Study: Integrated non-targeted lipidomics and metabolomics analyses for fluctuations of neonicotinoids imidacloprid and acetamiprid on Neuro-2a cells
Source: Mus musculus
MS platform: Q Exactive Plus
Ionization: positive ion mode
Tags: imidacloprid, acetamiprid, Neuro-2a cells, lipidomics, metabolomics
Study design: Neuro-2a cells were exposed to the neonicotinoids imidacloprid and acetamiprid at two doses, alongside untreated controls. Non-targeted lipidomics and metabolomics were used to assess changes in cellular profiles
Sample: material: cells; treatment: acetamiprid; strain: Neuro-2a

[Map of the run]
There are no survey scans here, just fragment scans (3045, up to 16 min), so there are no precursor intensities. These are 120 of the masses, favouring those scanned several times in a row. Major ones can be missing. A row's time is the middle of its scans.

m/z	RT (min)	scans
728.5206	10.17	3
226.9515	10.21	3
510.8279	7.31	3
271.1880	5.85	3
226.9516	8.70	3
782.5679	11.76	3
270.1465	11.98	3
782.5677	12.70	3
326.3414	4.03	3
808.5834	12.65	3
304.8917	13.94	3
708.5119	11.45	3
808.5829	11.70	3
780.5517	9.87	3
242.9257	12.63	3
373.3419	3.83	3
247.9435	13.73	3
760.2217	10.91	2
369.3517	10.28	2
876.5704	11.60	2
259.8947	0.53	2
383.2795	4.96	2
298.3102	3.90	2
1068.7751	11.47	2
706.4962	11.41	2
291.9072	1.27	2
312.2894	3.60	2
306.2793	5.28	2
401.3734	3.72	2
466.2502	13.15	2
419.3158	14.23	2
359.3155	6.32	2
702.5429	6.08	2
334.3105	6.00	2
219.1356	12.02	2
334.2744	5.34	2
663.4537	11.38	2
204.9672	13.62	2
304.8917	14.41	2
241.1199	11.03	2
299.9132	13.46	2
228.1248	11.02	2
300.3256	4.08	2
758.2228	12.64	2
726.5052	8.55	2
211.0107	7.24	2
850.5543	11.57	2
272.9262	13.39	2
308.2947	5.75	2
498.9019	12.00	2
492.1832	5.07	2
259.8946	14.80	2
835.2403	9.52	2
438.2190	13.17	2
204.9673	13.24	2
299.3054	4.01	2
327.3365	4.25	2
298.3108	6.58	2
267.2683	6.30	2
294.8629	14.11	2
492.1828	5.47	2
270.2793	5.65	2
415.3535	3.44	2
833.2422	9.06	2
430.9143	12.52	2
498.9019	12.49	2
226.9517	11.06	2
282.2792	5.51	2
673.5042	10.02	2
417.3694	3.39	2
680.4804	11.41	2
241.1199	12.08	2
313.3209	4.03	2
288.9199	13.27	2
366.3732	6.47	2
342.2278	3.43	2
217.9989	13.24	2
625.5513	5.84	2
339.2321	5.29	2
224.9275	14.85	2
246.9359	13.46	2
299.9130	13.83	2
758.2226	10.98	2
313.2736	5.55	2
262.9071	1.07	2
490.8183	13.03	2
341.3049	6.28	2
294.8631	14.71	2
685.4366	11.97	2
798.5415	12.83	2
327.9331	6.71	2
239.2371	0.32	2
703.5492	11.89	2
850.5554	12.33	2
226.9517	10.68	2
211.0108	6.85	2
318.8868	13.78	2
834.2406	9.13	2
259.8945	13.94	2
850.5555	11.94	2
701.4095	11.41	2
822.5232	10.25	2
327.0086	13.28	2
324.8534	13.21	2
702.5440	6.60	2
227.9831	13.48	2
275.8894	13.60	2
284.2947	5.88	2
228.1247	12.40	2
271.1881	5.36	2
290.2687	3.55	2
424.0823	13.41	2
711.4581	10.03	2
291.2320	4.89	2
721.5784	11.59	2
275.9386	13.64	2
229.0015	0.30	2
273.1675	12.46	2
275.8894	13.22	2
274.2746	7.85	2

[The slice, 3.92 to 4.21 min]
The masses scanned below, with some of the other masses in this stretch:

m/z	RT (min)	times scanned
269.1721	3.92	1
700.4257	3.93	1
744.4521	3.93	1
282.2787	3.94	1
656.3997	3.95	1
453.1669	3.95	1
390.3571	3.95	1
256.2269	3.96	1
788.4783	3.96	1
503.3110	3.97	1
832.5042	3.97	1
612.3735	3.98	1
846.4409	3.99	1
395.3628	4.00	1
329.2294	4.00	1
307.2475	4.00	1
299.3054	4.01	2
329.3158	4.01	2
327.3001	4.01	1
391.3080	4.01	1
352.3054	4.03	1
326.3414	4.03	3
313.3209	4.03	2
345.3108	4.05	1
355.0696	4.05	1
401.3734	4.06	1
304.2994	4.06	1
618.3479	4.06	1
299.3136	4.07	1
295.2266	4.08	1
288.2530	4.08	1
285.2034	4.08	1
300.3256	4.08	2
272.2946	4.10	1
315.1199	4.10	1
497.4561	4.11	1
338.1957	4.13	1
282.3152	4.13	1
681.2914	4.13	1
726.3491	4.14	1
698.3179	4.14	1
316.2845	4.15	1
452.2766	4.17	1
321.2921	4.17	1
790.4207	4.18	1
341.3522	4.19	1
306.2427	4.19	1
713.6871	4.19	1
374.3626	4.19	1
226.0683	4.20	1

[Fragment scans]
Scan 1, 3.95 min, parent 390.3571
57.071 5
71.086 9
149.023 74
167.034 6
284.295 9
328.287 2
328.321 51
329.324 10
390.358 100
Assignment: The ion is C22H48NO4+.

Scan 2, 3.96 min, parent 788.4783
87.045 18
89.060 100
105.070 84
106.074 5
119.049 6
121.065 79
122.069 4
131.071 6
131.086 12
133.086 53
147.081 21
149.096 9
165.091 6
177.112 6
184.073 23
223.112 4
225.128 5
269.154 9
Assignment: Likely formula C40H66O14 ([M+NH4]+, ion C40H70NO14+).
Annotated peaks: 269.154 = C18H21O2+; 225.128 = C16H17O+; 223.112 = C16H15O+; 177.112 = C8H17O4+; 165.091 = C10H13O2+; 149.096 = C10H13O+; 147.081 = C10H11O+; 133.086 = C6H13O3+; 131.086 = C10H11+; 131.071 = C6H11O3+; 121.065 = C8H9O+; 119.049 = C8H7O+; 105.070 = C8H9+; 89.060 = C4H9O2+; 87.045 = C4H7O2+

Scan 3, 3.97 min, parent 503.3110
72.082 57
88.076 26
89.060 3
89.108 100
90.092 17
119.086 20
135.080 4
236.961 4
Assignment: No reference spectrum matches. Ranked ion formulas (unconfirmed): C28H43N2O6+, score 0.29. By mass alone: 119.086 C9H11+, 90.092 C4H12NO+, 89.108 C4H13N2+, 88.076 C4H10NO+, 72.082 C4H10N+.

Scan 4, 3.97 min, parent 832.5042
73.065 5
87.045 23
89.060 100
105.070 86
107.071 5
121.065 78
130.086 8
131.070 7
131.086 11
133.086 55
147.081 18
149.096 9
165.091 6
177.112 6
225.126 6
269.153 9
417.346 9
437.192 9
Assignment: Likely formula C42H70O15 ([M+NH4]+, ion C42H74NO15+).
Annotated peaks: 437.192 = C33H25O+; 177.112 = C8H17O4+; 165.091 = C10H13O2+; 149.096 = C10H13O+; 147.081 = C10H11O+; 133.086 = C6H13O3+; 131.086 = C10H11+; 131.070 = C6H11O3+; 121.065 = C8H9O+; 107.071 = C4H11O3+; 105.070 = C8H9+; 89.060 = C4H9O2+; 87.045 = C4H7O2+; 73.065 = C4H9O+

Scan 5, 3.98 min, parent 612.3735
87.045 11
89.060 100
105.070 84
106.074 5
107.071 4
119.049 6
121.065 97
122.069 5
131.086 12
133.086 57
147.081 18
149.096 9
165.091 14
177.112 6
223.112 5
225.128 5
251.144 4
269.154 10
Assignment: Likely formula C32H50O10 ([M+NH4]+, ion C32H54NO10+).
Annotated peaks: 269.154 = C18H21O2+; 225.128 = C16H17O+; 223.112 = C16H15O+; 177.112 = C8H17O4+; 165.091 = C10H13O2+; 149.096 = C10H13O+; 147.081 = C10H11O+; 133.086 = C6H13O3+; 131.086 = C10H11+; 121.065 = C8H9O+; 119.049 = C8H7O+; 105.070 = C8H9+; 89.060 = C4H9O2+; 87.045 = C4H7O2+
Candidates for C32H50O10 [M+NH4]+, with the chance of each: CC(c1ccccc1)c1ccc(OCCOCCOCCOCCOCCOCCOCCOCCOCCO)cc1 (in silico): 0.09; OCCOCCOCCOCCOCCOCCOCCOCCOCCOc1ccccc1CCc1ccccc1 (in silico): 0.03; not listed: 0.88

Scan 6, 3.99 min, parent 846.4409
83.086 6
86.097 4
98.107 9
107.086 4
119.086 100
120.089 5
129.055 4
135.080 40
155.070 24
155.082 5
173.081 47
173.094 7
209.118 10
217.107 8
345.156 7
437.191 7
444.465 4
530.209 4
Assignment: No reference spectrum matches. No formula scored well. By mass alone: 119.086 C9H11+, 83.086 C6H11+.

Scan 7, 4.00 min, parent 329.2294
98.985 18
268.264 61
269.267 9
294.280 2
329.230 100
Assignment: The ion is C16H34NaO5+. This ion alone may not settle the call.

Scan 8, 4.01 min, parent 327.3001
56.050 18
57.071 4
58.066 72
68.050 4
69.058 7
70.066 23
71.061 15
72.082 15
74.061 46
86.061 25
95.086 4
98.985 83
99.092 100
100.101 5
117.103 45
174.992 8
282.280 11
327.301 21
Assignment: Best ion formula, uncertain: C19H39N2O2+.
Annotated peaks: 327.301 = C19H39N2O2+ precursor; 282.280 = C18H36NO+ (CH3NO lost); 117.103 = C5H13N2O+; 99.092 = C5H11N2+; 86.061 = C4H8NO+; 74.061 = C3H8NO+; 72.082 = C4H10N+; 71.061 = C3H7N2+; 70.066 = C4H8N+; 58.066 = C3H8N+; 56.050 = C3H6N+

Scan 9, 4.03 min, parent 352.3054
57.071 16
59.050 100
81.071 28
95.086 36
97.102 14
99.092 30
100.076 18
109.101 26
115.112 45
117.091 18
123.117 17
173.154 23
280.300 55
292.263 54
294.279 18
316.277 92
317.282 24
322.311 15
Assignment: Likely formula C18H38O5 ([M+NH4]+, ion C18H42NO5+). Likely class: Organooxygen compounds. This scan alone may not settle the call.
Annotated peaks: 173.154 = C10H21O2+; 123.117 = C9H15+; 117.091 = C6H13O2+; 115.112 = C7H15O+; 109.101 = C8H13+; 97.102 = C7H13+; 95.086 = C7H11+; 81.071 = C6H9+; 59.050 = C3H7O+; 57.071 = C4H9+

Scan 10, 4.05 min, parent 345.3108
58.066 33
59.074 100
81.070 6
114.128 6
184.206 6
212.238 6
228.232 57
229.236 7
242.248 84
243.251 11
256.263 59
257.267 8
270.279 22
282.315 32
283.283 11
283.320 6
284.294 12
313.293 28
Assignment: Best ion formula, uncertain: C19H41N2O3+. This ion alone may not settle the call.
Annotated peaks: 270.279 = C17H36NO+ (C2H5NO2 lost); 256.263 = C16H34NO+ (C3H7NO2 lost); 242.248 = C15H32NO+; 228.232 = C14H30NO+; 212.238 = C14H30N+; 184.206 = C12H26N+; 114.128 = C7H16N+; 81.070 = C6H9+; 58.066 = C3H8N+

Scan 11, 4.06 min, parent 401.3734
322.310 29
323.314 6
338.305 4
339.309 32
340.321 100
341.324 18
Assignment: [M+H]+ of C23H48N2O3; a weak lead is CCCCCCC(O)CCCCCCCCCCC(=O)NCCC[N+](C)(C)[O-] or something close to it. Likely class: Fatty Acyls.
Annotated peaks: 340.321 = C21H42NO2+ (C2H7NO lost); 338.305 = C21H40NO2+; 322.310 = C21H40NO+

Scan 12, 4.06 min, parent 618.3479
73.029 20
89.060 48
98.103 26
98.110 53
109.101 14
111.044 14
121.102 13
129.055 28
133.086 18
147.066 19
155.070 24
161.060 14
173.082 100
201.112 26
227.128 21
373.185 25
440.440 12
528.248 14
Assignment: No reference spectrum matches. No formula scored well. By mass alone: 173.082 C8H13O4+, 129.055 C6H9O3+, 121.102 C9H13+, 111.044 C6H7O2+, 109.101 C8H13+, 89.060 C4H9O2+, 73.029 C3H5O2+. Commonly read as 89.060 (polyethylene glycol unit), though other structures fit.

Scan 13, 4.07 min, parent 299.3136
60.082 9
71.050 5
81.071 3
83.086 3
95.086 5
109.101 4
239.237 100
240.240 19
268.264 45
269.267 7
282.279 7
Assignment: Best ion formula, uncertain: C19H40NO+. What was isolated is the M+1 isotope of that ion.

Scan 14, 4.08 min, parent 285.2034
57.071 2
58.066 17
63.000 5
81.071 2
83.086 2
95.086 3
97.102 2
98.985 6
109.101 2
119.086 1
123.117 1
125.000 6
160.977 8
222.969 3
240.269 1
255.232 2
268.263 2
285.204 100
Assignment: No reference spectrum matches. No formula scored well. By mass alone: 83.086 C6H11+, 81.071 C6H9+, 58.066 C3H8N+, 57.071 C4H9+.

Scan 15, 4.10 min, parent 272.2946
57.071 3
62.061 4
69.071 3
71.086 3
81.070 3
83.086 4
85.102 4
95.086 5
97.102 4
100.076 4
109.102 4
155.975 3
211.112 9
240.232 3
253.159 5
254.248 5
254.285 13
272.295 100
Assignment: Best ion formula, uncertain: C17H38NO+.

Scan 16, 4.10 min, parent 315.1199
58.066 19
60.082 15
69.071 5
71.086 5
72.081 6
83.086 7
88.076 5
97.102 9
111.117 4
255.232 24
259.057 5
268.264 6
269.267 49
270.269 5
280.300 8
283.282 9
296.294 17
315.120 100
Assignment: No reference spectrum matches. No formula scored well. Mass differences fit C4H8 to 259.057. By mass alone: 111.117 C8H15+, 97.102 C7H13+, 88.076 C4H10NO+, 83.086 C6H11+, 72.081 C4H10N+, 71.086 C5H11+, 69.071 C5H9+, 60.082 C3H10N+, 58.066 C3H8N+.

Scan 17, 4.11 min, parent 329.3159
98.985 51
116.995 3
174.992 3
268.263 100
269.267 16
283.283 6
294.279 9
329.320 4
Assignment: [M+H]+ of C19H40N2O2; a weak lead is N,N-dimethyl-3-(tetradecanoylamino)propan-1-amine oxide, CCCCCCCCCCCCCC(=O)NCCC[N+](C)(C)[O-] or something close to it. Likely class: Fatty Acyls.
Annotated peaks: 329.320 = C19H41N2O2+ precursor; 294.279 = C19H36NO+ (H2O + NH3 lost); 268.263 = C17H34NO+ (C2H7NO lost)

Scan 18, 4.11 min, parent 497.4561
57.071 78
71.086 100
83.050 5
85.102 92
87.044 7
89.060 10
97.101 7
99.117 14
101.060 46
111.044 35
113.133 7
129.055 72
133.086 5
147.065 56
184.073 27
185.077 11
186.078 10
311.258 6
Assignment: Best ion formula, uncertain: C31H61O4+. This scan alone may not settle the call.
Annotated peaks: 311.258 = C19H35O3+; 147.065 = C6H11O4+; 129.055 = C6H9O3+; 113.133 = C8H17+; 111.044 = C6H7O2+; 101.060 = C5H9O2+; 99.117 = C7H15+; 97.101 = C7H13+; 87.044 = C4H7O2+; 85.102 = C6H13+; 83.050 = C5H7O+; 71.086 = C5H11+; 57.071 = C4H9+

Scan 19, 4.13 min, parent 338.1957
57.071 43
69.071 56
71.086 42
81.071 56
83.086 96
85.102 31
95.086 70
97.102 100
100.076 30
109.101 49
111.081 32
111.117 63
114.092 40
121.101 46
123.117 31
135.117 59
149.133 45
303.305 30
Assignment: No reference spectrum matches. Ranked ion formulas (unconfirmed): C18H28NO5+, score 0.79. Under C18H28NO5+: assigned product ions: 149.133 C11H17+, 135.117 C10H15+, 123.117 C9H15+, 121.101 C9H13+, 114.092 C6H12NO+, 111.117 C8H15+, 111.081 C7H11O+, 109.101 C8H13+, 100.076 C5H10NO+, 97.102 C7H13+, 95.086 C7H11+, 85.102 C6H13+, 83.086 C6H11+, 81.071 C6H9+, 71.086 C5H11+, 69.071 C5H9+, 57.071 C4H9+. Mass differences fit C8H13NO5 to 135.117.

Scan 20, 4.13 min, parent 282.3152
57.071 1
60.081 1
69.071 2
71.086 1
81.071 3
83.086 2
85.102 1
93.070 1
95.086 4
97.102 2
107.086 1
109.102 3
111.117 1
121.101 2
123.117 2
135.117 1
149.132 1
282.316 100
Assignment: Best ion formula, uncertain: C19H40N+.
Annotated peaks: 282.316 = C19H40N+ precursor; 123.117 = C9H15+; 111.117 = C8H15+; 109.102 = C8H13+; 97.102 = C7H13+; 95.086 = C7H11+; 85.102 = C6H13+; 83.086 = C6H11+; 81.071 = C6H9+; 71.086 = C5H11+; 69.071 = C5H9+; 60.081 = C3H10N+; 57.071 = C4H9+

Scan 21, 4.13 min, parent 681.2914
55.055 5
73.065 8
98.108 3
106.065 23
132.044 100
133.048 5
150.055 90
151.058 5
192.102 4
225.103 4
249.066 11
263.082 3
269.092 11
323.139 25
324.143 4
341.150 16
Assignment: Best ion formula, uncertain: C38H41N4O8+.
Annotated peaks: 341.150 = C19H21N2O4+; 323.139 = C19H19N2O3+; 269.092 = C15H13N2O3+; 249.066 = C15H9N2O2+; 192.102 = C11H14NO2+; 150.055 = C8H8NO2+; 132.044 = C8H6NO+; 106.065 = C7H8N+; 73.065 = C4H9O+; 55.055 = C4H7+

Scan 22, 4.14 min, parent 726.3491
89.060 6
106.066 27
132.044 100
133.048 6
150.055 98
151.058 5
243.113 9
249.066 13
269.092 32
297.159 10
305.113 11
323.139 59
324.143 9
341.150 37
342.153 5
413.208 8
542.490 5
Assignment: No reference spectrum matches. No formula scored well. By mass alone: 106.066 C7H8N+, 89.060 C4H9O2+.

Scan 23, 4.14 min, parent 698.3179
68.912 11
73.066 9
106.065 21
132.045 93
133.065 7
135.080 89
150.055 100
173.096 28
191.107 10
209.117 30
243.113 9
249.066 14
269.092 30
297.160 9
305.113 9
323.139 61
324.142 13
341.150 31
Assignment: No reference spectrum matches. No formula scored well. By mass alone: 106.065 C7H8N+, 73.066 C4H9O+.

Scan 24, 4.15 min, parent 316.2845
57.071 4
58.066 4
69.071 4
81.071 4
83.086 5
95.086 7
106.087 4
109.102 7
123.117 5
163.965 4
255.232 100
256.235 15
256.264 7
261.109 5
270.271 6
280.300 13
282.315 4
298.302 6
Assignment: Likely formula C18H34O3 ([M+NH4]+, ion C18H38NO3+).
Annotated peaks: 256.264 = C16H34NO+ (C2H4O2 lost); 255.232 = C16H31O2+ (C2H7NO lost); 123.117 = C9H15+; 109.102 = C8H13+; 95.086 = C7H11+; 83.086 = C6H11+; 81.071 = C6H9+; 57.071 = C4H9+

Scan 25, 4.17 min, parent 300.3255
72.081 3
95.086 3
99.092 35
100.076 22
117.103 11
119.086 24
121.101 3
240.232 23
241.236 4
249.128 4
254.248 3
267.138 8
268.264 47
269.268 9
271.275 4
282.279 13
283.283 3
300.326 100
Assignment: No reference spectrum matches. No formula scored well. By mass alone: 100.076 C5H10NO+, 99.092 C5H11N2+, 95.086 C7H11+, 72.081 C4H10N+.

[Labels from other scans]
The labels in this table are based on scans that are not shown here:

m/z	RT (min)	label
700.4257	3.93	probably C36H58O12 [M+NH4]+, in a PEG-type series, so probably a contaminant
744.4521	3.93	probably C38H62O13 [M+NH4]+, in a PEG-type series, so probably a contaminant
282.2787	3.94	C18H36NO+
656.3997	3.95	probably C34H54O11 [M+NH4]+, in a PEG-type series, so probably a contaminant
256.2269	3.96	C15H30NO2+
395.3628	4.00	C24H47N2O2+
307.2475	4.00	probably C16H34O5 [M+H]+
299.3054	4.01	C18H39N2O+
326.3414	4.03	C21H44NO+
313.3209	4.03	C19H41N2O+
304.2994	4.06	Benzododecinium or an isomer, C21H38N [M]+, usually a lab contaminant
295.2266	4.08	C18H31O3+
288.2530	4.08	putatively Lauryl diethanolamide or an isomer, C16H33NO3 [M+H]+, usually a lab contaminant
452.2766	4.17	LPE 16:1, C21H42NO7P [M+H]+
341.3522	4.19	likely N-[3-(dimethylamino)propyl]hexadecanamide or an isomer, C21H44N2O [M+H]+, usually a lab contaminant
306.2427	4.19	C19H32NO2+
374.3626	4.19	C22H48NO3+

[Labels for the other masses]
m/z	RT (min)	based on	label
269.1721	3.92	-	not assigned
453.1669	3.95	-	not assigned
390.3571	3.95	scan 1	probably C22H48NO4+
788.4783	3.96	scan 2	probably C40H66O14 [M+NH4]+, in a PEG-type series, so probably a contaminant
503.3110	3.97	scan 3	not assigned
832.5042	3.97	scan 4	probably C42H70O15 [M+NH4]+, in a PEG-type series, so probably a contaminant
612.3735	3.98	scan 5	probably C32H50O10 [M+NH4]+, in a PEG-type series, so probably a contaminant
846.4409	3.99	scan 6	not assigned
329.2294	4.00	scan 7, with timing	probably [M+Na]+ of the molecule that gives 307.2475 (C16H34O5)
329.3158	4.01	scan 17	tentatively N,N-dimethyl-3-(tetradecanoylamino)propan-1-amine oxide or an isomer, C19H40N2O2 [M+H]+, usually a lab contaminant
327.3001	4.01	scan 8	tentatively C19H39N2O2+
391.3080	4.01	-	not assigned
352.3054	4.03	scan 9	probably C18H38O5 [M+NH4]+
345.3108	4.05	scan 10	tentatively C19H41N2O3+
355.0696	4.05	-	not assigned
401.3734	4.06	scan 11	tentatively CCCCCCC(O)CCCCCCCCCCC(=O)NCCC[N+](C)(C)[O-] or an isomer, C23H48N2O3 [M+H]+
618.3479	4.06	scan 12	not assigned
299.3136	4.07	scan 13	perhaps an isotope peak of C19H40NO+
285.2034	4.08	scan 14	not assigned
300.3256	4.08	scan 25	not assigned
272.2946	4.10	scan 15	tentatively C17H38NO+
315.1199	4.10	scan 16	not assigned
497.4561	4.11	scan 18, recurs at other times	tentatively C31H61O4+ (perhaps background, or a peak's tail)
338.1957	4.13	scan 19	not assigned
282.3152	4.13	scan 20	tentatively C19H40N+
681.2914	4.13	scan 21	tentatively C38H41N4O8+
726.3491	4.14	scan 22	not assigned
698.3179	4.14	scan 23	not assigned
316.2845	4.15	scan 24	probably C18H34O3 [M+NH4]+
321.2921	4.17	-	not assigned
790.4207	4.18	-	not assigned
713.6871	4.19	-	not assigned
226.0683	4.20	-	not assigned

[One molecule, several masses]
- At 4.00 min, 2 masses probably come from one molecule, C16H34O5: 307.2475 [M+H]+ and 329.2294 [M+Na]+.